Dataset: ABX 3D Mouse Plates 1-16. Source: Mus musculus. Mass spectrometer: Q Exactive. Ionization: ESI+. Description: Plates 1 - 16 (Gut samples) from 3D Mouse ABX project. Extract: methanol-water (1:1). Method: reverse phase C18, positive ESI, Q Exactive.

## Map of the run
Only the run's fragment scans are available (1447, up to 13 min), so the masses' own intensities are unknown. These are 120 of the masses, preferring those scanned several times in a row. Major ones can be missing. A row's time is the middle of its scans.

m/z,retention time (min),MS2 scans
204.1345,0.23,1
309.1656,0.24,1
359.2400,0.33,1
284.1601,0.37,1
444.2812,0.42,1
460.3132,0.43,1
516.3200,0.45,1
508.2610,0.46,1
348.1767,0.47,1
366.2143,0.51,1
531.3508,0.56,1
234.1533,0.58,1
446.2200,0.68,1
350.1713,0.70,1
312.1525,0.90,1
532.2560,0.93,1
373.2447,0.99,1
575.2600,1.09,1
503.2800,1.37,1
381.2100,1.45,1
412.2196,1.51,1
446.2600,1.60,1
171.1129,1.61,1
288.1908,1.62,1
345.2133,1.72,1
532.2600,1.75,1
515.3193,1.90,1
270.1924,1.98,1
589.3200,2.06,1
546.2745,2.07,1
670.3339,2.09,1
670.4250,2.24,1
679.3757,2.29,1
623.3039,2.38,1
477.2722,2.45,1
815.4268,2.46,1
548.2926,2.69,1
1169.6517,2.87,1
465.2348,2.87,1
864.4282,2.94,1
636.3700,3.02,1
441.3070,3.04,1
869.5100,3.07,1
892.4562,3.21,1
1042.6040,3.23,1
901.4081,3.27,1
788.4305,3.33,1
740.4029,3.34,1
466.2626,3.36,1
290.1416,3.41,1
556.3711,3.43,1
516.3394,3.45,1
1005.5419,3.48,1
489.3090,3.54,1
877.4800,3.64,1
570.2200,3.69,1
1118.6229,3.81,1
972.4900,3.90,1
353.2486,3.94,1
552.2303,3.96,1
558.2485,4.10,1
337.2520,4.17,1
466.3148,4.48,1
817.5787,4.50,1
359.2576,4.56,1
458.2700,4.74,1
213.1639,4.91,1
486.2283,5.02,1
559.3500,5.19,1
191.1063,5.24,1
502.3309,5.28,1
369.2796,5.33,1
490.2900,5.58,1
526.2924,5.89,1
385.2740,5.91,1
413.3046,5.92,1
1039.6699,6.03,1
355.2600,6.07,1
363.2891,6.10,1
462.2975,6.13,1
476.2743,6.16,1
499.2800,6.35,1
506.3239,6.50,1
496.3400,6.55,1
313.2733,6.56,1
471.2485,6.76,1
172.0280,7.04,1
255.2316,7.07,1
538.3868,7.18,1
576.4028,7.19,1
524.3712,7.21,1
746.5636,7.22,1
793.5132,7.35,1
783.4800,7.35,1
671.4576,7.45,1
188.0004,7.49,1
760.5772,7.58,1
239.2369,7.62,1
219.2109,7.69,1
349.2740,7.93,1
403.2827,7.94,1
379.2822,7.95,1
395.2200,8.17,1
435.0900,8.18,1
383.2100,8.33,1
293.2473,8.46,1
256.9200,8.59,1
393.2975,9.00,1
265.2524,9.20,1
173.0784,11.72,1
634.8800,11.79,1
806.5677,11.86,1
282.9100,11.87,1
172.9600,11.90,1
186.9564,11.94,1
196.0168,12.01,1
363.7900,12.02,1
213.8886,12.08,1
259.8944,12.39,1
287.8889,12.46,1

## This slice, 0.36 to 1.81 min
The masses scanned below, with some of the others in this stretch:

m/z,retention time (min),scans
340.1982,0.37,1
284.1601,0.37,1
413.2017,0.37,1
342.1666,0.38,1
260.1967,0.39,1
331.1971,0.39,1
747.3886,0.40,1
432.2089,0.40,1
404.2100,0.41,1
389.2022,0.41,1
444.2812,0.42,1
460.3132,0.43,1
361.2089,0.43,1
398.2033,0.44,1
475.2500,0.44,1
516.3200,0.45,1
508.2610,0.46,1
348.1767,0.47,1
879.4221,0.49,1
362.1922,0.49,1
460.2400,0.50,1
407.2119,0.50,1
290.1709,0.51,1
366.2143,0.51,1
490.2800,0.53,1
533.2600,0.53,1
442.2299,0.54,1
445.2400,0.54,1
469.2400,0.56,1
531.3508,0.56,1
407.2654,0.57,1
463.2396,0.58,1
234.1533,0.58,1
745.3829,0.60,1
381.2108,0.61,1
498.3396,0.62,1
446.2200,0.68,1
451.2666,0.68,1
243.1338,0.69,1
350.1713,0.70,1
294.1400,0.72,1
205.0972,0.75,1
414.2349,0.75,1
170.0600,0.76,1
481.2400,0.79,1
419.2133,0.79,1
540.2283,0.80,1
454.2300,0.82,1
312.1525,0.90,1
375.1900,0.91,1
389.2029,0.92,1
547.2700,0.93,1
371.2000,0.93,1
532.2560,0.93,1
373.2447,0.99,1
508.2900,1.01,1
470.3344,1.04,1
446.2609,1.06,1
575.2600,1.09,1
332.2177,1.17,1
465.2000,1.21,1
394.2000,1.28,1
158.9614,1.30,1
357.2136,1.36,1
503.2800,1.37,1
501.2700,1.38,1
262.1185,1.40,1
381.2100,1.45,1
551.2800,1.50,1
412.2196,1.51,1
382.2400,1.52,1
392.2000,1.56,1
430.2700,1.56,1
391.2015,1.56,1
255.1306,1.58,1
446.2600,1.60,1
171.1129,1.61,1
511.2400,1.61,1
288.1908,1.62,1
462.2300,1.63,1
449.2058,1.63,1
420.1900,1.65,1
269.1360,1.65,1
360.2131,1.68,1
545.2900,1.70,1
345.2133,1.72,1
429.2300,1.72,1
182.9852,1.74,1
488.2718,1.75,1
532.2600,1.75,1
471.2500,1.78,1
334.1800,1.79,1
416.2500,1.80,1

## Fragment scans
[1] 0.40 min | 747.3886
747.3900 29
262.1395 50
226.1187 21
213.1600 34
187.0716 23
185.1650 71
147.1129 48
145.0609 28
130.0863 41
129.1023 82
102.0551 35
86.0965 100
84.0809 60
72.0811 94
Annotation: [M+H]+ of C31H54N8O13; a weak lead is CC(C)CC(NC(=O)C(N)C(C)C)C(=O)NC(CO)C(=O)NCC(=O)NC(CCC(=O)O)C(=O)NC(CC(=O)O)C(=O)NC(CCCCN)C(=O)O or something close to it.
Peak assignments:
  m/z 72.0811 C4H10N+
  m/z 84.0809 C5H10N+
  m/z 86.0965 C5H12N+
  m/z 102.0551 C4H8NO2+
  m/z 130.0863 C6H12NO2+
  m/z 145.0609 C5H9N2O3+
  m/z 147.1129 C6H15N2O2+
  m/z 185.1650 C10H21N2O+
  m/z 187.0716 C7H11N2O4+
  m/z 213.1600 C11H21N2O2+
  m/z 226.1187 C10H16N3O3+
  m/z 262.1395 C10H20N3O5+
  m/z 747.3900 precursor
Candidates for C31H54N8O13 [M+H]+, with the chance of each:
  CC(C)CC(NC(=O)C(N)C(C)C)C(=O)NC(CO)C(=O)NCC(=O)NC(CCC(=O)O)C(=O)NC(CC(=O)O)C(=O)NC(CCCCN)C(=O)O (33%)
  none of these (67%)

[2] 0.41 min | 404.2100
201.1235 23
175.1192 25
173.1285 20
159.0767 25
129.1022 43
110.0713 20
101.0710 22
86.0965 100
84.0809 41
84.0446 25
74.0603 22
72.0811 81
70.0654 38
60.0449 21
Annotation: Small ions: 173.1285 C8H17N2O2+, 159.0767 C6H11N2O3+, 110.0713 C5H8N3+, 101.0710 C4H9N2O+, 86.0965 C5H12N+, 84.0809 C5H10N+, 84.0446 C4H6NO+, 74.0603 C3H8NO+, 72.0811 C4H10N+, 70.0654 C4H8N+, 60.0449 C2H6NO+.

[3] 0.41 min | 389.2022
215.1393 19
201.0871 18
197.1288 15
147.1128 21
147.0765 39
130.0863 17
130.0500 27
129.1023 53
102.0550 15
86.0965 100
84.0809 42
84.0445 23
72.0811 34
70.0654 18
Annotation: Ion C16H29N4O7+, likely [M+H]+ of C16H28N4O7; structure open. This scan alone may not settle the call.
Peak assignments:
  m/z 70.0654 C4H8N+
  m/z 72.0811 C4H10N+
  m/z 84.0445 C4H6NO+
  m/z 84.0809 C5H10N+
  m/z 86.0965 C5H12N+
  m/z 102.0550 C4H8NO2+
  m/z 130.0500 C5H8NO3+
  m/z 130.0863 C6H12NO2+
  m/z 147.0765 C5H11N2O3+
  m/z 147.1128 C6H15N2O2+
  m/z 197.1288 C10H17N2O2+
  m/z 201.0871 C8H13N2O4+
  m/z 215.1393 C10H19N2O3+
Candidates for C16H28N4O7 [M+H]+, with the chance of each:
  Ile-Gln-Glu, CCC(C)C(N)C(=O)NC(CCC(N)=O)C(=O)NC(CCC(=O)O)C(=O)O (5%)
  Leu-Gln-Glu, CC(C)CC(N)C(=O)NC(CCC(N)=O)C(=O)NC(CCC(=O)O)C(=O)O (3%)
  Ile-Glu-Gln, CCC(C)C(N)C(=O)NC(CCC(=O)O)C(=O)NC(CCC(N)=O)C(=O)O (3%)
  none of these (89%)

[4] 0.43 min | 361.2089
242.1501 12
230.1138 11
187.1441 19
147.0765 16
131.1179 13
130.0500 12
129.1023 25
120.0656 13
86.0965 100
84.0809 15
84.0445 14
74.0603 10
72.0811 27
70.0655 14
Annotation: [M+H]+ of C15H28N4O6; a weak lead is Leu-Gln-Thr, CC(C)CC(N)C(=O)NC(CCC(N)=O)C(=O)NC(C(=O)O)C(C)O or something close to it.
Peak assignments:
  m/z 70.0655 C4H8N+
  m/z 72.0811 C4H10N+
  m/z 74.0603 C3H8NO+
  m/z 84.0445 C4H6NO+
  m/z 84.0809 C5H10N+
  m/z 86.0965 C5H12N+
  m/z 120.0656 C4H10NO3+
  m/z 130.0500 C5H8NO3+
  m/z 131.1179 C6H15N2O+
  m/z 147.0765 C5H11N2O3+
  m/z 187.1441 C9H19N2O2+
  m/z 230.1138 C9H16N3O4+
  m/z 242.1501 C11H20N3O3+
Candidates for C15H28N4O6 [M+H]+, with the chance of each:
  Leu-Gln-Thr, CC(C)CC(N)C(=O)NC(CCC(N)=O)C(=O)NC(C(=O)O)C(C)O (33%)
  Leu-Thr-Gln, CC(C)CC(N)C(=O)NC(C(=O)NC(CCC(N)=O)C(=O)O)C(C)O (5%)
  Ile-Gln-Thr, CCC(C)C(N)C(=O)NC(CCC(N)=O)C(=O)NC(C(=O)O)C(C)O (5%)
  none of these (57%)

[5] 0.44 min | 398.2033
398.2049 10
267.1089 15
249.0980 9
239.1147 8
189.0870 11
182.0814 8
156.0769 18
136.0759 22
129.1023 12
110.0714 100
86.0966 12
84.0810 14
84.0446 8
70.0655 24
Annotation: [M+H]+ of C17H27N5O6; a weak lead is CC(C)CC(NC(=O)C(N)Cc1cnc[nH]1)C(=O)NC(CCC(=O)O)C(=O)O or something close to it.
Peak assignments:
  m/z 70.0655 C4H8N+
  m/z 84.0446 C4H6NO+
  m/z 84.0810 C5H10N+
  m/z 86.0966 C5H12N+
  m/z 110.0714 C5H8N3+
  m/z 136.0759 C8H10NO+
  m/z 156.0769 C6H10N3O2+
  m/z 182.0814 C9H12NO3+
  m/z 189.0870 C7H13N2O4+
  m/z 239.1147 C10H15N4O3+
  m/z 249.0980 C11H13N4O3+
  m/z 267.1089 C11H15N4O4+
  m/z 398.2049 precursor

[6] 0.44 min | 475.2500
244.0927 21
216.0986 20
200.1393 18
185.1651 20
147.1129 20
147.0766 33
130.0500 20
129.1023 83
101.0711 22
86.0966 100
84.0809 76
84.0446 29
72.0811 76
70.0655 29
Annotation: Ion C19H35N6O8+, likely [M+H]+ of C19H34N6O8; structure open. This scan alone may not settle the call.
Peak assignments:
  m/z 70.0655 C4H8N+
  m/z 72.0811 C4H10N+
  m/z 84.0446 C4H6NO+
  m/z 84.0809 C5H10N+
  m/z 86.0966 C5H12N+
  m/z 101.0711 C4H9N2O+
  m/z 130.0500 C5H8NO3+
  m/z 147.0766 C5H11N2O3+
  m/z 147.1129 C6H15N2O2+
  m/z 185.1651 C10H21N2O+
  m/z 200.1393 C9H18N3O2+
  m/z 216.0986 C8H14N3O4+
  m/z 244.0927 C9H14N3O5+

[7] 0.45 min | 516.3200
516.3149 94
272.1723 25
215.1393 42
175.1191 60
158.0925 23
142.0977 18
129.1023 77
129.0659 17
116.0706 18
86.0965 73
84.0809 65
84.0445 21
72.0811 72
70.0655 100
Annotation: Small ions: 158.0925 C6H12N3O2+, 142.0977 C6H12N3O+, 129.0659 C5H9N2O2+, 116.0706 C5H10NO2+, 86.0965 C5H12N+, 84.0809 C5H10N+, 84.0445 C4H6NO+, 72.0811 C4H10N+, 70.0655 C4H8N+.

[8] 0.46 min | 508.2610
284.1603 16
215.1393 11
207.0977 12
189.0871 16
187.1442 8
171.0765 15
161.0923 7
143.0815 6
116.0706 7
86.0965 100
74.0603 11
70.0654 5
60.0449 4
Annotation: Ion C20H38N5O10+, likely [M+H]+ of C20H37N5O10; structure open.
Peak assignments:
  m/z 60.0449 C2H6NO+
  m/z 70.0654 C4H8N+
  m/z 74.0603 C3H8NO+
  m/z 86.0965 C5H12N+
  m/z 116.0706 C5H10NO2+
  m/z 143.0815 C6H11N2O2+
  m/z 161.0923 C6H13N2O3+
  m/z 171.0765 C7H11N2O3+
  m/z 187.1442 C9H19N2O2+
  m/z 189.0871 C7H13N2O4+
  m/z 207.0977 C7H15N2O5+
  m/z 215.1393 C10H19N2O3+
  m/z 284.1603 C13H22N3O4+

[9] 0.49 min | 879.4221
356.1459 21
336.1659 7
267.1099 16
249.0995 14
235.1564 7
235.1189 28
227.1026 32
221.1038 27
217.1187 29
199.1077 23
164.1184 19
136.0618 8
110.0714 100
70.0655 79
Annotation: Ion C38H59N10O14+, likely [M+H]+ of C38H58N10O14; structure open.
Peak assignments:
  m/z 70.0655 C4H8N+
  m/z 110.0714 C5H8N3+
  m/z 136.0618 C5H6N5+
  m/z 164.1184 C9H14N3+
  m/z 199.1077 C9H15N2O3+
  m/z 217.1187 C9H17N2O4+
  m/z 221.1038 C10H13N4O2+
  m/z 227.1026 C10H15N2O4+
  m/z 235.1564 C12H19N4O+
Candidates for C38H58N10O14 [M+H]+, with the chance of each:
  CC(NC(=O)C(N)C(C)C)C(=O)N1CCCC1C(=O)NC(CCC(=O)O)C(=O)NC(CCC(=O)O)C(=O)NC(Cc1cnc[nH]1)C(=O)N1CCCC1C(=O)NC(C(=O)O)C(C)O (22%)
  none of these (78%)

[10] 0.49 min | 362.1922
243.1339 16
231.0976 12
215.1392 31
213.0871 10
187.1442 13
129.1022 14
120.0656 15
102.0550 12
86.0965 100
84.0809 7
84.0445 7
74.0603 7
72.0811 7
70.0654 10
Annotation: Ion C15H28N3O7+, likely [M+H]+ of C15H27N3O7; structure open.
Peak assignments:
  m/z 70.0654 C4H8N+
  m/z 72.0811 C4H10N+
  m/z 74.0603 C3H8NO+
  m/z 84.0445 C4H6NO+
  m/z 84.0809 C5H10N+
  m/z 86.0965 C5H12N+
  m/z 102.0550 C4H8NO2+
  m/z 120.0656 C4H10NO3+
  m/z 187.1442 C9H19N2O2+
  m/z 213.0871 C9H13N2O4+
  m/z 215.1392 C10H19N2O3+
  m/z 231.0976 C9H15N2O5+
  m/z 243.1339 C11H19N2O4+
Candidates for C15H27N3O7 [M+H]+, with the chance of each:
  Leu-Glu-Thr, CC(C)CC(N)C(=O)NC(CCC(=O)O)C(=O)NC(C(=O)O)C(C)O (9%)
  Ile-Glu-Thr, CCC(C)C(N)C(=O)NC(CCC(=O)O)C(=O)NC(C(=O)O)C(C)O (5%)
  Leu-Thr-Glu, CC(C)CC(N)C(=O)NC(C(=O)NC(CCC(=O)O)C(=O)O)C(C)O (4%)
  none of these (82%)

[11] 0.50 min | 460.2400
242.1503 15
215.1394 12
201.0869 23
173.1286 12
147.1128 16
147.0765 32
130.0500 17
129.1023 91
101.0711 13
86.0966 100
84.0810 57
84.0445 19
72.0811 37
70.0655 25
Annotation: Ion C19H34N5O8+, likely [M+H]+ of C19H33N5O8; structure open.
Peak assignments:
  m/z 70.0655 C4H8N+
  m/z 72.0811 C4H10N+
  m/z 84.0445 C4H6NO+
  m/z 84.0810 C5H10N+
  m/z 86.0966 C5H12N+
  m/z 101.0711 C4H9N2O+
  m/z 130.0500 C5H8NO3+
  m/z 147.0765 C5H11N2O3+
  m/z 147.1128 C6H15N2O2+
  m/z 173.1286 C8H17N2O2+
  m/z 201.0869 C8H13N2O4+
  m/z 215.1394 C10H19N2O3+
  m/z 242.1503 C11H20N3O3+

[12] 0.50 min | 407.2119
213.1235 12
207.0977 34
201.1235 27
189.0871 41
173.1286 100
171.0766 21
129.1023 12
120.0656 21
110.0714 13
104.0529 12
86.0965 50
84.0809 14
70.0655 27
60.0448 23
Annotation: Tentative composition C16H31N4O8+. Another ion of the same compound would help confirm this.
Peak assignments:
  m/z 60.0448 C2H6NO+
  m/z 70.0655 C4H8N+
  m/z 84.0809 C5H10N+
  m/z 86.0965 C5H12N+
  m/z 110.0714 C5H8N3+
  m/z 120.0656 C4H10NO3+
  m/z 171.0766 C7H11N2O3+
  m/z 173.1286 C8H17N2O2+
  m/z 189.0871 C7H13N2O4+
  m/z 201.1235 C9H17N2O3+
  m/z 207.0977 C7H15N2O5+
  m/z 213.1235 C10H17N2O3+

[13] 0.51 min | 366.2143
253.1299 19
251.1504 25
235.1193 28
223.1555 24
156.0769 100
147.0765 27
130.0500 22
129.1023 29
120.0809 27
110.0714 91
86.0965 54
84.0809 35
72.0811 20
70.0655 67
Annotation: Ion C17H28N5O4+, likely [M+H]+ of C17H27N5O4; structure open.
Peak assignments:
  m/z 70.0655 C4H8N+
  m/z 72.0811 C4H10N+
  m/z 84.0809 C5H10N+
  m/z 86.0965 C5H12N+
  m/z 110.0714 C5H8N3+
  m/z 120.0809 C8H10N+
  m/z 130.0500 C5H8NO3+
  m/z 147.0765 C5H11N2O3+
  m/z 156.0769 C6H10N3O2+
  m/z 223.1555 C11H19N4O+
  m/z 235.1193 C11H15N4O2+
  m/z 251.1504 C12H19N4O2+
  m/z 253.1299 C11H17N4O3+
Candidates for C17H27N5O4 [M+H]+, with the chance of each:
  CC(C)CC(N)C(=O)NC(Cc1cnc[nH]1)C(=O)N1CCCC1C(=O)O (8%)
  CCC(C)C(N)C(=O)NC(Cc1cnc[nH]1)C(=O)N1CCCC1C(=O)O (6%)
  none of these (86%)

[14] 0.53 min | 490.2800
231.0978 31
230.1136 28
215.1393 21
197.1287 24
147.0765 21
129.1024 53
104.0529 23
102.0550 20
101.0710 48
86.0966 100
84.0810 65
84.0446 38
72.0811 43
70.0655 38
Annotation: Small ions: 147.0765 C5H11N2O3+, 102.0550 C4H8NO2+, 101.0710 C4H9N2O+, 86.0966 C5H12N+, 84.0810 C5H10N+, 84.0446 C4H6NO+, 72.0811 C4H10N+, 70.0655 C4H8N+.

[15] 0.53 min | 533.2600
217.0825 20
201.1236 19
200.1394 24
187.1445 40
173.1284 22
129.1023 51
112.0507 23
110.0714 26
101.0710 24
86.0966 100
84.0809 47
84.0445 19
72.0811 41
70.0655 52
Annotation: Likely H-Thr-Phe-OH, CC(O)C(N)C(=O)NC(Cc1ccccc1)C(=O)O or a close isomer (C13H18N2O4, [2M+H]+). Another ion of the same compound would help confirm this.
Peak assignments:
  m/z 70.0655 C4H8N+
  m/z 72.0811 C4H10N+
  m/z 84.0445 C4H6NO+
  m/z 84.0809 C5H10N+
  m/z 86.0966 C5H12N+
  m/z 101.0710 C4H9N2O+
  m/z 110.0714 C5H8N3+
  m/z 112.0507 C4H6N3O+
  m/z 173.1284 C8H17N2O2+
  m/z 187.1445 C9H19N2O2+
  m/z 200.1394 C9H18N3O2+
  m/z 201.1236 C9H17N2O3+
  m/z 217.0825 C8H13N2O5+

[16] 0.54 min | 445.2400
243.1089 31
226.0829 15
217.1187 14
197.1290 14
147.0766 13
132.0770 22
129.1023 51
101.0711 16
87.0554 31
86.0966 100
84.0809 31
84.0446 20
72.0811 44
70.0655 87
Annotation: Ion C18H33N6O7+, likely [M+H]+ of C18H32N6O7; structure open. This scan alone may not settle the call.
Peak assignments:
  m/z 70.0655 C4H8N+
  m/z 72.0811 C4H10N+
  m/z 84.0446 C4H6NO+
  m/z 84.0809 C5H10N+
  m/z 86.0966 C5H12N+
  m/z 87.0554 C3H7N2O+
  m/z 101.0711 C4H9N2O+
  m/z 132.0770 C4H10N3O2+
  m/z 147.0766 C5H11N2O3+
  m/z 197.1290 C10H17N2O2+
  m/z 217.1187 C9H17N2O4+
  m/z 226.0829 C9H12N3O4+
  m/z 243.1089 C9H15N4O4+
Candidates for C18H32N6O7 [M+H]+, with the chance of each:
  CC(N)C(=O)NC(CC(N)=O)C(=O)NC(C(=O)NC(C)C(=O)NC(C)C(=O)O)C(C)C (in silico) (12%)
  none of these (88%)

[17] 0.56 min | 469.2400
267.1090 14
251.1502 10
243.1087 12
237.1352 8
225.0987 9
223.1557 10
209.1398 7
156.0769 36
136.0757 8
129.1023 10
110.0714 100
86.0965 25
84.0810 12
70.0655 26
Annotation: Ion C20H33N6O7+, likely [M+H]+ of C20H32N6O7; structure open. This scan alone may not settle the call.
Peak assignments:
  m/z 70.0655 C4H8N+
  m/z 84.0810 C5H10N+
  m/z 86.0965 C5H12N+
  m/z 110.0714 C5H8N3+
  m/z 136.0757 C8H10NO+
  m/z 156.0769 C6H10N3O2+
  m/z 209.1398 C10H17N4O+
  m/z 223.1557 C11H19N4O+
  m/z 225.0987 C9H13N4O3+
  m/z 237.1352 C11H17N4O2+
  m/z 243.1087 C9H15N4O4+
  m/z 267.1090 C11H15N4O4+
Candidates for C20H32N6O7 [M+H]+, with the chance of each:
  CC(C)CC(NC(=O)C(C)NC(=O)C(CCC(=O)O)NC(=O)C(N)Cc1cnc[nH]1)C(=O)O (in silico) (10%)
  CCC(C)C(NC(=O)C(C)NC(=O)C(CCC(=O)O)NC(=O)C(N)Cc1cnc[nH]1)C(=O)O (in silico) (6%)
  none of these (84%)

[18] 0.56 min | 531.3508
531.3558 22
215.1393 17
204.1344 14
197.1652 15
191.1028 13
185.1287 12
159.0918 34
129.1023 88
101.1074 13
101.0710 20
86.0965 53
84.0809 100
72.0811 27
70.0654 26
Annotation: Ion C24H47N6O7+, likely [M+H]+ of C24H46N6O7; structure open.
Peak assignments:
  m/z 70.0654 C4H8N+
  m/z 72.0811 C4H10N+
  m/z 84.0809 C5H10N+
  m/z 86.0965 C5H12N+
  m/z 101.0710 C4H9N2O+
  m/z 101.1074 C5H13N2+
  m/z 159.0918 C10H11N2+
  m/z 185.1287 C9H17N2O2+
  m/z 191.1028 C7H15N2O4+
  m/z 197.1652 C11H21N2O+
  m/z 204.1344 C8H18N3O3+
  m/z 215.1393 C10H19N2O3+
  m/z 531.3558 precursor

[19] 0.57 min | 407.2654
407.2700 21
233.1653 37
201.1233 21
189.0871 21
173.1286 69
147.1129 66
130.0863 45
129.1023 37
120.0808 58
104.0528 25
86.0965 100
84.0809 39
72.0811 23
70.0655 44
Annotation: Ion C21H35N4O4+, likely [M+H]+ of C21H34N4O4; structure open. Likely class: Polypeptides.
Peak assignments:
  m/z 70.0655 C4H8N+
  m/z 72.0811 C4H10N+
  m/z 84.0809 C5H10N+
  m/z 86.0965 C5H12N+
  m/z 120.0808 C8H10N+
  m/z 130.0863 C6H12NO2+
  m/z 147.1129 C6H15N2O2+
  m/z 173.1286 C8H17N2O2+
  m/z 189.0871 C7H13N2O4+
  m/z 201.1233 C9H17N2O3+
  m/z 233.1653 C14H21N2O+
  m/z 407.2700 precursor
Candidates for C21H34N4O4 [M+H]+, with the chance of each:
  phenylalanylleucyllysine, CC(C)CC(NC(=O)C(N)Cc1ccccc1)C(=O)NC(CCCCN)C(=O)O (19%)
  FIK, CCC(C)C(NC(=O)C(N)Cc1ccccc1)C(=O)NC(CCCCN)C(=O)O (13%)
  leucylphenylalanyllysine, CC(C)CC(N)C(=O)NC(Cc1ccccc1)C(=O)NC(CCCCN)C(=O)O (3%)
  none of these (65%)

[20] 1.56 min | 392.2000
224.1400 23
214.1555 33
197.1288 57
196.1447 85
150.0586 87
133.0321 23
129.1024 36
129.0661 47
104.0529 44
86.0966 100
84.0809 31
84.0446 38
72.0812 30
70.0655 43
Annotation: Tentative composition C19H27N4O5+. What was isolated is the M+1 isotope of that ion.

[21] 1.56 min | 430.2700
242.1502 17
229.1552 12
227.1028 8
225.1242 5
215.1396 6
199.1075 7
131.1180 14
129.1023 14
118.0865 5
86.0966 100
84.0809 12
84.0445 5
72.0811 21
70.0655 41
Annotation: Candidate ion formulas, none certain: C24H36N3O4+ 0.58. The first would be C24H35N3O4 as [M+H]+. Assuming C24H36N3O4+: fragment formulas: 242.1502 C11H20N3O3+, 229.1552 C11H21N2O3+, 227.1028 C10H15N2O4+, 225.1242 C11H17N2O3+, 215.1396 C10H19N2O3+, 199.1075 C9H15N2O3+, 131.1180 C6H15N2O+, 118.0865 C5H12NO2+, 86.0966 C5H12N+, 84.0809 C5H10N+, 84.0445 C4H6NO+, 72.0811 C4H10N+, 70.0655 C4H8N+.

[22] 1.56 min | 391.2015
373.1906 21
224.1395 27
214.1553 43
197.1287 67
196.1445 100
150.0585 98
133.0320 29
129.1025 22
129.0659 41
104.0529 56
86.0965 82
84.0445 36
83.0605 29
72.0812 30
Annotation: [M+H]+ of C16H30N4O5S; a weak lead is Gln-Leu-Met, CSCCC(NC(=O)C(CC(C)C)NC(=O)C(N)CCC(N)=O)C(=O)O or something close to it.
Peak assignments:
  m/z 72.0812 C4H10N+
  m/z 83.0605 C4H7N2+
  m/z 84.0445 C4H6NO+
  m/z 86.0965 C5H12N+
  m/z 104.0529 C4H10NS+
  m/z 129.0659 C5H9N2O2+
  m/z 133.0320 C5H9O2S+
  m/z 150.0585 C5H12NO2S+
  m/z 196.1445 C10H18N3O+
  m/z 197.1287 C10H17N2O2+
  m/z 214.1553 C10H20N3O2+
  m/z 224.1395 C11H18N3O2+
  m/z 373.1906 C16H29N4O4S+
Candidates for C16H30N4O5S [M+H]+, with the chance of each:
  Gln-Leu-Met, CSCCC(NC(=O)C(CC(C)C)NC(=O)C(N)CCC(N)=O)C(=O)O (18%)
  Gln-Ile-Met, CCC(C)C(NC(=O)C(N)CCC(N)=O)C(=O)NC(CCSC)C(=O)O (14%)
  none of these (68%)

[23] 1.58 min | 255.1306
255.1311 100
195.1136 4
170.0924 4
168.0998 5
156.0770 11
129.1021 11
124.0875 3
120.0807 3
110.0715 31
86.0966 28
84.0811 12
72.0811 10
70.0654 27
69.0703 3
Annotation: Ion C10H20N2NaO4+, likely [M+Na]+ of C10H20N2O4; structure open. Another ion of the same compound would help confirm this.
Peak assignments:
  m/z 69.0703 C5H9+
  m/z 70.0654 C4H8N+
  m/z 72.0811 C4H10N+
  m/z 84.0811 C5H10N+
  m/z 86.0966 C5H12N+
  m/z 120.0807 C8H10N+
  m/z 168.0998 C7H15NNaO2+
  m/z 195.1136 C10H15N2O2+
  m/z 255.1311 precursor

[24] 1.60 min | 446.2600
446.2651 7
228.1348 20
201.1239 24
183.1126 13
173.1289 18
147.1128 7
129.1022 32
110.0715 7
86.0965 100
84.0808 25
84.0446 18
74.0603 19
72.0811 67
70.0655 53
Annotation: Ion C19H36N5O7+, likely [M+H]+ of C19H35N5O7; structure open. This scan alone may not settle the call.
Peak assignments:
  m/z 70.0655 C4H8N+
  m/z 72.0811 C4H10N+
  m/z 74.0603 C3H8NO+
  m/z 84.0446 C4H6NO+
  m/z 84.0808 C5H10N+
  m/z 86.0965 C5H12N+
  m/z 110.0715 C5H8N3+
  m/z 147.1128 C6H15N2O2+
  m/z 173.1289 C8H17N2O2+
  m/z 183.1126 C9H15N2O2+
  m/z 201.1239 C9H17N2O3+
  m/z 228.1348 C10H18N3O3+
  m/z 446.2651 precursor
Candidates for C19H35N5O7 [M+H]+, with the chance of each:
  CC(C)CC(NC(=O)C(CO)NC(=O)C(CCC(N)=O)NC(=O)C(N)C(C)C)C(=O)O (in silico) (8%)
  CCC(C)C(NC(=O)C(CO)NC(=O)C(CCC(N)=O)NC(=O)C(N)C(C)C)C(=O)O (in silico) (4%)
  none of these (88%)

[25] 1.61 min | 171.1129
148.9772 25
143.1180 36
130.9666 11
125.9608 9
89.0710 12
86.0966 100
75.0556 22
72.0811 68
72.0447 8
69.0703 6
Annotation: Ion C8H15N2O2+, likely [M+H]+ of C8H14N2O2; structure open.
Peak assignments:
  m/z 69.0703 C5H9+
  m/z 72.0447 C3H6NO+
  m/z 72.0811 C4H10N+
  m/z 75.0556 C2H7N2O+
  m/z 86.0966 C5H12N+
  m/z 89.0710 C3H9N2O+
  m/z 143.1180 C7H15N2O+
Candidates for C8H14N2O2 [M+H]+, with the chance of each:
  2-methyl-5-propan-2-yl-2,5-dihydropyrazine-3,6-diol, CC1N=C(O)C(C(C)C)N=C1O (13%)
  3-(2-methylpropyl)piperazine-2,5-dione, CC(C)CC1NC(=O)CNC1=O (4%)
  none of these (83%)

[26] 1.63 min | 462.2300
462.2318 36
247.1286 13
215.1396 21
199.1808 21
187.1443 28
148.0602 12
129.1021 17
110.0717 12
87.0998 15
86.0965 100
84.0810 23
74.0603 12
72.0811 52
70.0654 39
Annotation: Small ions: 86.0965 C5H12N+, 84.0810 C5H10N+, 74.0603 C3H8NO+, 72.0811 C4H10N+, 70.0654 C4H8N+.

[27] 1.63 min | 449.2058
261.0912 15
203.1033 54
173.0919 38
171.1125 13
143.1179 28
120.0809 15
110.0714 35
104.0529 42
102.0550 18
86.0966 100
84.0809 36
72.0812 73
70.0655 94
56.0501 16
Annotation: Tentative composition C18H33N4O7S+. This scan alone may not settle the call.
Peak assignments:
  m/z 56.0501 C3H6N+
  m/z 70.0655 C4H8N+
  m/z 72.0812 C4H10N+
  m/z 84.0809 C5H10N+
  m/z 86.0966 C5H12N+
  m/z 102.0550 C4H8NO2+
  m/z 104.0529 C4H10NS+
  m/z 110.0714 C5H8N3+
  m/z 120.0809 C8H10N+
  m/z 143.1179 C7H15N2O+
  m/z 171.1125 C8H15N2O2+
  m/z 173.0919 C7H13N2O3+
  m/z 203.1033 C8H15N2O4+
  m/z 261.0912 C10H17N2O4S+

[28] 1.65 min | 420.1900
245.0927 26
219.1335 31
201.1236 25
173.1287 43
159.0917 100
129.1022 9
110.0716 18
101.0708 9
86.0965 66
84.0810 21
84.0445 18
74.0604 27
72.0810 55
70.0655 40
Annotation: Small ions: 173.1287 C8H17N2O2+, 159.0917 C10H11N2+, 101.0708 C4H9N2O+, 86.0965 C5H12N+, 84.0810 C5H10N+, 84.0445 C4H6NO+, 74.0604 C3H8NO+, 72.0810 C4H10N+, 70.0655 C4H8N+.

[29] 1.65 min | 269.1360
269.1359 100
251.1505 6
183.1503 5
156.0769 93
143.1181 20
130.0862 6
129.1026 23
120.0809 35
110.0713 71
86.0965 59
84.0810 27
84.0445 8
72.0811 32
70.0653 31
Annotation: Small ions: 156.0769 C6H10N3O2+, 143.1181 C7H15N2O+, 130.0862 C6H12NO2+, 120.0809 C8H10N+, 110.0713 C5H8N3+, 86.0965 C5H12N+, 84.0810 C5H10N+, 84.0445 C4H6NO+, 72.0811 C4H10N+, 70.0653 C4H8N+. Candidate ion formulas, none certain: C10H17N6O3+ 0.16.

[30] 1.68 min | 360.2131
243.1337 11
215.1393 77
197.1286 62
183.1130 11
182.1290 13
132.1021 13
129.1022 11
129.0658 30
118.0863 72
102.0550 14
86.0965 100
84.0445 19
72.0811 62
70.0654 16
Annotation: [M+H]+ of C16H29N3O6; a weak lead is Glu-Ile-Val, CCC(C)C(NC(=O)C(N)CCC(=O)O)C(=O)NC(C(=O)O)C(C)C or something close to it.
Peak assignments:
  m/z 70.0654 C4H8N+
  m/z 72.0811 C4H10N+
  m/z 84.0445 C4H6NO+
  m/z 86.0965 C5H12N+
  m/z 102.0550 C4H8NO2+
  m/z 118.0863 C5H12NO2+
  m/z 129.0658 C5H9N2O2+
  m/z 132.1021 C6H14NO2+
  m/z 182.1290 C9H16N3O+
  m/z 183.1130 C9H15N2O2+
  m/z 197.1286 C10H17N2O2+
  m/z 215.1393 C10H19N2O3+
  m/z 243.1337 C11H19N2O4+
Candidates for C16H29N3O6 [M+H]+, with the chance of each:
  Glu-Ile-Val, CCC(C)C(NC(=O)C(N)CCC(=O)O)C(=O)NC(C(=O)O)C(C)C (34%)
  Glu-Leu-Val, CC(C)CC(NC(=O)C(N)CCC(=O)O)C(=O)NC(C(=O)O)C(C)C (9%)
  none of these (57%)

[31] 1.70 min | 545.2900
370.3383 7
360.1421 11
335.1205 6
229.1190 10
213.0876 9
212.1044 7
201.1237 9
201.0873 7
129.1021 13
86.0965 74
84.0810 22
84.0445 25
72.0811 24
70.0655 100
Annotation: Tentative composition C23H41N6O9+. This scan alone may not settle the call.
Peak assignments:
  m/z 70.0655 C4H8N+
  m/z 72.0811 C4H10N+
  m/z 84.0445 C4H6NO+
  m/z 84.0810 C5H10N+
  m/z 86.0965 C5H12N+
  m/z 201.0873 C8H13N2O4+
  m/z 201.1237 C9H17N2O3+
  m/z 335.1205 C11H19N4O8+
  m/z 360.1421 C16H24O9+•

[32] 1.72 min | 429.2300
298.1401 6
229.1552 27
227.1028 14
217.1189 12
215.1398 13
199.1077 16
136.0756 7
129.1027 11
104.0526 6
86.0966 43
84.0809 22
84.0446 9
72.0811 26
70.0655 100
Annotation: Tentative composition C17H34N4NaO7+. Another ion of the same compound would help confirm this.
Peak assignments:
  m/z 70.0655 C4H8N+
  m/z 72.0811 C4H10N+
  m/z 84.0446 C4H6NO+
  m/z 84.0809 C5H10N+
  m/z 86.0966 C5H12N+
  m/z 136.0756 C8H10NO+
  m/z 199.1077 C9H15N2O3+
  m/z 215.1398 C10H19N2O3+
  m/z 217.1189 C9H17N2O4+
  m/z 227.1028 C10H15N2O4+
  m/z 229.1552 C11H21N2O3+

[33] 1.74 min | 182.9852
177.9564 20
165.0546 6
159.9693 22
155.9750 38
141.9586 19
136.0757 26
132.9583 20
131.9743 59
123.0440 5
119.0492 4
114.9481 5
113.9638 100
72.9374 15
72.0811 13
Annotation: Reads as inorganic or metal-containing ion.

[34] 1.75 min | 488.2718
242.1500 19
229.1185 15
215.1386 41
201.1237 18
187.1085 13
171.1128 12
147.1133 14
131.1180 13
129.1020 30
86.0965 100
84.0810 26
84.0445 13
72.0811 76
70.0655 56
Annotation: Tentative composition C21H38N5O8+.
Peak assignments:
  m/z 70.0655 C4H8N+
  m/z 72.0811 C4H10N+
  m/z 84.0445 C4H6NO+
  m/z 84.0810 C5H10N+
  m/z 86.0965 C5H12N+
  m/z 131.1180 C6H15N2O+
  m/z 147.1133 C6H15N2O2+
  m/z 171.1128 C8H15N2O2+
  m/z 187.1085 C8H15N2O3+
  m/z 201.1237 C9H17N2O3+
  m/z 215.1386 C10H19N2O3+
  m/z 229.1185 C10H17N2O4+
  m/z 242.1500 C11H20N3O3+

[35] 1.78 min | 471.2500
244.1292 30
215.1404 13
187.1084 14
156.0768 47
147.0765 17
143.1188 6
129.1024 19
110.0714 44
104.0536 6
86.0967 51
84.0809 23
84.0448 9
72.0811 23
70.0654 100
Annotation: Small ions: 156.0768 C6H10N3O2+, 147.0765 C5H11N2O3+, 110.0714 C5H8N3+, 86.0967 C5H12N+, 84.0809 C5H10N+, 84.0448 C4H6NO+, 72.0811 C4H10N+, 70.0654 C4H8N+.

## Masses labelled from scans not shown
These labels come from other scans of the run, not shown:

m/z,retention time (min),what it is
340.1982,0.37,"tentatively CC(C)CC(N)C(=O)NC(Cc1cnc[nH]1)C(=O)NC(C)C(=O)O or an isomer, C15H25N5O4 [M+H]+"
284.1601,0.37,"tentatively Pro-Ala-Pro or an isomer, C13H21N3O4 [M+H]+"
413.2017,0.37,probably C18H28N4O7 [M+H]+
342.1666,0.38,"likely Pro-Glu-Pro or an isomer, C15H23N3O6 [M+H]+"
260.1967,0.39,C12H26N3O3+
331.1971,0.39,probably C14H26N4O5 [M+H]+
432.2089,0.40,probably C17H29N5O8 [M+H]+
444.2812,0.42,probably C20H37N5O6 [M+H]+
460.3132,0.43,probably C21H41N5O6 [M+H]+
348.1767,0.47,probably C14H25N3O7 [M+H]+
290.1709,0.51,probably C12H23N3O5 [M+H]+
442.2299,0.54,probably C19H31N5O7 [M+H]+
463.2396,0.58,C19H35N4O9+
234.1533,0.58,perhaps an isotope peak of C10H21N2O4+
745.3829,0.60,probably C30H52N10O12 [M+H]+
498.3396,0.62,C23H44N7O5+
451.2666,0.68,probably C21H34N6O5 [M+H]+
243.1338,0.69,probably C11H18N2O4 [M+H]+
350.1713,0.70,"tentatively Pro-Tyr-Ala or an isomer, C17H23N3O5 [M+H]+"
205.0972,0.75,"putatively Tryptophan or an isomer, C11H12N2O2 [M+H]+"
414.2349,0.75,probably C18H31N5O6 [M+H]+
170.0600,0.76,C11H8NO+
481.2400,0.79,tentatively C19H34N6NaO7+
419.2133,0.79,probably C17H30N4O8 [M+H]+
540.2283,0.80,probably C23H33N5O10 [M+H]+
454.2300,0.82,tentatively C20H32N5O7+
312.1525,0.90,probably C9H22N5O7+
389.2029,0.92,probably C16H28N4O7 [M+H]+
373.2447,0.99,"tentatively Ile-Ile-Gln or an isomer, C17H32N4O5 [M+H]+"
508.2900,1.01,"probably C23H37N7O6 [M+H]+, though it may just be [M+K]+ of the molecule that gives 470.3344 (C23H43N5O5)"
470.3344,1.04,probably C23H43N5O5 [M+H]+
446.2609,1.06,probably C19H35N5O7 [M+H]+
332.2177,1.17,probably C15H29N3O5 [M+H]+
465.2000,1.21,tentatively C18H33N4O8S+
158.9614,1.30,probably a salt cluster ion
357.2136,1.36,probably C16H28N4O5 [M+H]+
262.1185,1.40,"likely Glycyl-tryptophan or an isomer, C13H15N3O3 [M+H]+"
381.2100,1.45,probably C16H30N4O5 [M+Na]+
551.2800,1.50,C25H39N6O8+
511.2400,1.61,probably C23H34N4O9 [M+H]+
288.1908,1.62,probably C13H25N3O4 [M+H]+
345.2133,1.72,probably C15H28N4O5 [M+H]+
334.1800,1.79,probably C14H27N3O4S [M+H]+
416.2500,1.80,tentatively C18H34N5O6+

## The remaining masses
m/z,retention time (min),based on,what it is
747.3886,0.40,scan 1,"tentatively CC(C)CC(NC(=O)C(N)C(C)C)C(=O)NC(CO)C(=O)NCC(=O)NC(CCC(=O)O)C(=O)NC(CC(=O)O)C(=O)NC(CCCCN)C(=O)O or an isomer, C31H54N8O13 [M+H]+"
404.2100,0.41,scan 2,no label
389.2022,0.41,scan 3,probably C16H28N4O7 [M+H]+
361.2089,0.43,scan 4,"tentatively Leu-Gln-Thr or an isomer, C15H28N4O6 [M+H]+"
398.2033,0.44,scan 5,"tentatively CC(C)CC(NC(=O)C(N)Cc1cnc[nH]1)C(=O)NC(CCC(=O)O)C(=O)O or an isomer, C17H27N5O6 [M+H]+"
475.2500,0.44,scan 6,probably C19H34N6O8 [M+H]+
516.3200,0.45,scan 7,no label
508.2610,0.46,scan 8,probably C20H37N5O10 [M+H]+
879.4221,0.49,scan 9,probably C38H58N10O14 [M+H]+
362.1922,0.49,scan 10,probably C15H27N3O7 [M+H]+
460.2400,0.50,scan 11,probably C19H33N5O8 [M+H]+
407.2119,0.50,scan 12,tentatively C16H31N4O8+
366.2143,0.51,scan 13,probably C17H27N5O4 [M+H]+
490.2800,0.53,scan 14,no label
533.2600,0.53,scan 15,"likely H-Thr-Phe-OH or an isomer, C13H18N2O4 [2M+H]+"
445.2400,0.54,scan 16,probably C18H32N6O7 [M+H]+
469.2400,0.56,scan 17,probably C20H32N6O7 [M+H]+
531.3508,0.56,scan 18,probably C24H46N6O7 [M+H]+
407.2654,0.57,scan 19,probably C21H34N4O4 [M+H]+
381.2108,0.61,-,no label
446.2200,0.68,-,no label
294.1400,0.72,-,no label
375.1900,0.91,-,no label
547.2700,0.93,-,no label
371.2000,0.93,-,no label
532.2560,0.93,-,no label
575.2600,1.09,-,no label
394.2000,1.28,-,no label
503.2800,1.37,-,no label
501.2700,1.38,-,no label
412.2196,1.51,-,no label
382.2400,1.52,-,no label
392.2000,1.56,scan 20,perhaps an isotope peak of C19H27N4O5+
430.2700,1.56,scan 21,no label
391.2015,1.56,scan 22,"tentatively Gln-Leu-Met or an isomer, C16H30N4O5S [M+H]+"
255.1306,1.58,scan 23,probably C10H20N2O4 [M+Na]+
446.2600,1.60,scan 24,probably C19H35N5O7 [M+H]+
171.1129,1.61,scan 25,probably C8H14N2O2 [M+H]+
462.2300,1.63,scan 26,no label
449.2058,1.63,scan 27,tentatively C18H33N4O7S+
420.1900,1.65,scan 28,no label
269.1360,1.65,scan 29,no label
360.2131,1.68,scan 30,"tentatively Glu-Ile-Val or an isomer, C16H29N3O6 [M+H]+"
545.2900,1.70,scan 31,tentatively C23H41N6O9+
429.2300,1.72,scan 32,tentatively C17H34N4NaO7+
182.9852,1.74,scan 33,probably an inorganic or metal-containing ion
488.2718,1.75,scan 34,tentatively C21H38N5O8+
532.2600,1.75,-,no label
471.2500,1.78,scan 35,no label